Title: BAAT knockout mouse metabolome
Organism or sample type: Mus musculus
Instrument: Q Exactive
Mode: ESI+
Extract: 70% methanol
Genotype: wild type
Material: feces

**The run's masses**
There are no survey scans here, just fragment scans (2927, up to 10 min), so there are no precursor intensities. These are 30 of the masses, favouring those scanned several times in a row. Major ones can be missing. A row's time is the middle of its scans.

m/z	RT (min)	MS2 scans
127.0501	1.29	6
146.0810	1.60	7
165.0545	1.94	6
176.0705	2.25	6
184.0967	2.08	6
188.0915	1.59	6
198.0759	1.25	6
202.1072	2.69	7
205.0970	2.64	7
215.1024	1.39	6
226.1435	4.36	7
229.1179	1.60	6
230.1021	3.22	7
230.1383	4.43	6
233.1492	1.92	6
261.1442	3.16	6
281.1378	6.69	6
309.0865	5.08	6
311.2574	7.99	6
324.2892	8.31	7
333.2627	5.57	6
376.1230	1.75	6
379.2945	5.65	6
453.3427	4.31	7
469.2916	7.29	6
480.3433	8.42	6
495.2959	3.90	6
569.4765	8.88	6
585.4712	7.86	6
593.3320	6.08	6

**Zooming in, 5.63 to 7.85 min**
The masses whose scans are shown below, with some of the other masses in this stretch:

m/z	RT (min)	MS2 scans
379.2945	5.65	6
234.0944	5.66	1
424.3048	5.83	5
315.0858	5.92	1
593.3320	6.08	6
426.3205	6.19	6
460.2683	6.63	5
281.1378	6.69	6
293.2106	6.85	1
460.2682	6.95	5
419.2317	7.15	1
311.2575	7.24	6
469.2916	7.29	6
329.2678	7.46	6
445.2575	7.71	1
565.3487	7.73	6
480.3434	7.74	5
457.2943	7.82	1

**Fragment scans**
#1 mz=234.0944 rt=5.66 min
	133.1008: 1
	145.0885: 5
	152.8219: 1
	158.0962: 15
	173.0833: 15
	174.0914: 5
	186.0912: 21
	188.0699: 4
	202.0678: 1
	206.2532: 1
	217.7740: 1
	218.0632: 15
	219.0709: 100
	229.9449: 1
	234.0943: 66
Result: Tentative composition C13H16NOS+. Confidence 0.79.
Peak assignments: 158.0962 = C11H12N+ loss of C2H4OS; 173.0833 = C11H11NO+•; 174.0914 = C11H12NO+ loss of C2H4S; 186.0912 = C12H12NO+ loss of CH4S; 218.0632 = C12H12NOS+ loss of CH4; 219.0709 = C12H13NOS+•; 234.0943 = C13H16NOS+ precursor

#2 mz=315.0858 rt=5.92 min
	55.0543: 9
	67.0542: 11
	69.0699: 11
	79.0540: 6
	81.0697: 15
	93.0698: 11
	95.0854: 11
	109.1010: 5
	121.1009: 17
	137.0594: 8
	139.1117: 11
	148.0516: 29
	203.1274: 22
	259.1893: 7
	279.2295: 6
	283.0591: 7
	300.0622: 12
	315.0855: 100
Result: Likely formula C17H14O6 ([M+H]+, ion C17H15O6+). Confidence 0.99.
Chance of each structure for C17H14O6 [M+H]+: COc1ccc(C=C2Oc3cc(O)cc(O)c3C2=O)c(OC)c1, p=0.47; COc1ccc(C=C2Oc3c(ccc(O)c3O)C2=O)c(OC)c1, p=0.11; COc1ccc(OC)c(C=C2Oc3cc(O)cc(O)c3C2=O)c1, p=0.03; none of these, p=0.39
Peak assignments: 55.0543 = C4H7+; 67.0542 = C5H7+; 69.0699 = C5H9+; 79.0540 = C6H7+; 81.0697 = C6H9+; 93.0698 = C7H9+; 137.0594 = C8H9O2+ loss of C9H6O4; 148.0516 = C9H8O2+•; 283.0591 = C16H11O5+ loss of CH4O; 300.0622 = C16H12O6+•; 315.0855 = C17H15O6+ precursor

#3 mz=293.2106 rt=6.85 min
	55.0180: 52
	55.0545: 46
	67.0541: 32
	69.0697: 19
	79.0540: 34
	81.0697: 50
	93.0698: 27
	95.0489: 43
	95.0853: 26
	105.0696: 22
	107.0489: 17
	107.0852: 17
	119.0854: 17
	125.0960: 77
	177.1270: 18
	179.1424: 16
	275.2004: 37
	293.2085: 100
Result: C18H30O4, seen as [M+H-H2O]+: FA 18:3;O2. (fatty acid).
Peak assignments: 55.0180 = C3H3O+; 55.0545 = C4H7+; 67.0541 = C5H7+; 69.0697 = C5H9+; 79.0540 = C6H7+; 81.0697 = C6H9+; 93.0698 = C7H9+; 95.0489 = C6H7O+ loss of C12H22O2; 95.0853 = C7H11+ loss of C11H18O3; 105.0696 = C8H9+ loss of C10H20O3; 107.0489 = C7H7O+ loss of C11H22O2; 107.0852 = C8H11+ loss of C10H18O3; 119.0854 = C9H11+ loss of C9H18O3; 125.0960 = C8H13O+ loss of C10H16O2; 177.1270 = C12H17O+ loss of C6H12O2; 275.2004 = C18H27O2+ loss of H2O; 293.2085 = C18H29O3+ precursor

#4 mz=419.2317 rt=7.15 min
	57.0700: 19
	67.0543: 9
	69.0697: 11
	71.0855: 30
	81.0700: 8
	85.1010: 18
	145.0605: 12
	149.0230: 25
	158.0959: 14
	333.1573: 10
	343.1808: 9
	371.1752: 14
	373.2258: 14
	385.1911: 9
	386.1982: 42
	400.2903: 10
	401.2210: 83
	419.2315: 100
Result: Likely formula C26H30N2O3 ([M+H]+, ion C26H31N2O3+). Confidence 0.72.
Peak assignments: 57.0700 = C4H9+; 67.0543 = C5H7+; 69.0697 = C5H9+; 71.0855 = C5H11+; 81.0700 = C6H9+; 85.1010 = C6H13+; 145.0605 = C5H9N2O3+; 149.0230 = C8H5O3+; 158.0959 = C11H12N+; 343.1808 = C23H23N2O+ loss of C3H8O2; 371.1752 = C24H23N2O2+; 373.2258 = C25H29N2O+ loss of CH2O2; 385.1911 = C25H25N2O2+; 386.1982 = C25H26N2O2+•; 401.2210 = C26H29N2O2+ loss of H2O; 419.2315 = C26H31N2O3+ precursor

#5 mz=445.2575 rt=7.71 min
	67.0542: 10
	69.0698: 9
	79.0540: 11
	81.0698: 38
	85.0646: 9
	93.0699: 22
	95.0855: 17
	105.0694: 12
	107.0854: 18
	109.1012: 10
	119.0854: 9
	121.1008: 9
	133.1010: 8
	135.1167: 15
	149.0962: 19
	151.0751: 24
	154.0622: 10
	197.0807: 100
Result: The ion is C26H37O6+. Confidence 0.96.
Peak assignments: 67.0542 = C5H7+; 69.0698 = C5H9+; 79.0540 = C6H7+; 81.0698 = C6H9+; 85.0646 = C5H9O+; 93.0699 = C7H9+; 95.0855 = C7H11+; 105.0694 = C8H9+; 107.0854 = C8H11+; 109.1012 = C8H13+; 119.0854 = C9H11+; 121.1008 = C9H13+; 133.1010 = C10H13+; 135.1167 = C10H15+; 149.0962 = C10H13O+; 151.0751 = C9H11O2+; 197.0807 = C10H13O4+

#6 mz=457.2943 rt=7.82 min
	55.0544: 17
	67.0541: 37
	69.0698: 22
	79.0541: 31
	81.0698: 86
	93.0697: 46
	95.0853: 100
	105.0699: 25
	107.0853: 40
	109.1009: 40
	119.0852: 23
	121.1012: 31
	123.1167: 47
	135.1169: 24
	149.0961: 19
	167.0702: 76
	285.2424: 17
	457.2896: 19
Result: Tentative composition C28H41O5+. Confidence 0.78.
Peak assignments: 55.0544 = C4H7+; 67.0541 = C5H7+; 69.0698 = C5H9+; 79.0541 = C6H7+; 81.0698 = C6H9+; 93.0697 = C7H9+; 95.0853 = C7H11+; 105.0699 = C8H9+; 107.0853 = C8H11+; 109.1009 = C8H13+; 119.0852 = C9H11+; 121.1012 = C9H13+; 123.1167 = C9H15+; 135.1169 = C10H15+; 149.0961 = C10H13O+; 167.0702 = C9H11O3+; 285.2424 = C17H33O3+ loss of C11H8O2; 457.2896 = C28H41O5+ precursor

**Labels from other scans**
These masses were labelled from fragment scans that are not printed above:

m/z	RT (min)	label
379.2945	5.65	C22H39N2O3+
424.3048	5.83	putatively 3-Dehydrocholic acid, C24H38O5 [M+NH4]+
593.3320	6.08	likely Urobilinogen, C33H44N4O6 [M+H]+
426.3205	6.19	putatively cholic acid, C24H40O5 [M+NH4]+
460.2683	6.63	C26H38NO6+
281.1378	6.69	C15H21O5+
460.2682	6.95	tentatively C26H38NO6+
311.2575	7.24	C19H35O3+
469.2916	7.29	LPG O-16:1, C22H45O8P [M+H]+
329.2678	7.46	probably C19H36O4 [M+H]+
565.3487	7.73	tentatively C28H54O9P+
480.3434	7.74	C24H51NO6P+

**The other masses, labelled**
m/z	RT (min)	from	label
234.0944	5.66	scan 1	tentatively C13H16NOS+
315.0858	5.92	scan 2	probably C17H14O6 [M+H]+
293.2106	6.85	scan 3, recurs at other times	putatively FA 18:3;O2, C18H30O4 [M+H-H2O]+ (perhaps background, or a peak's tail)
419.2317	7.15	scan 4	probably C26H30N2O3 [M+H]+
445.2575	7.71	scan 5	C26H37O6+
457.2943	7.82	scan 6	tentatively C28H41O5+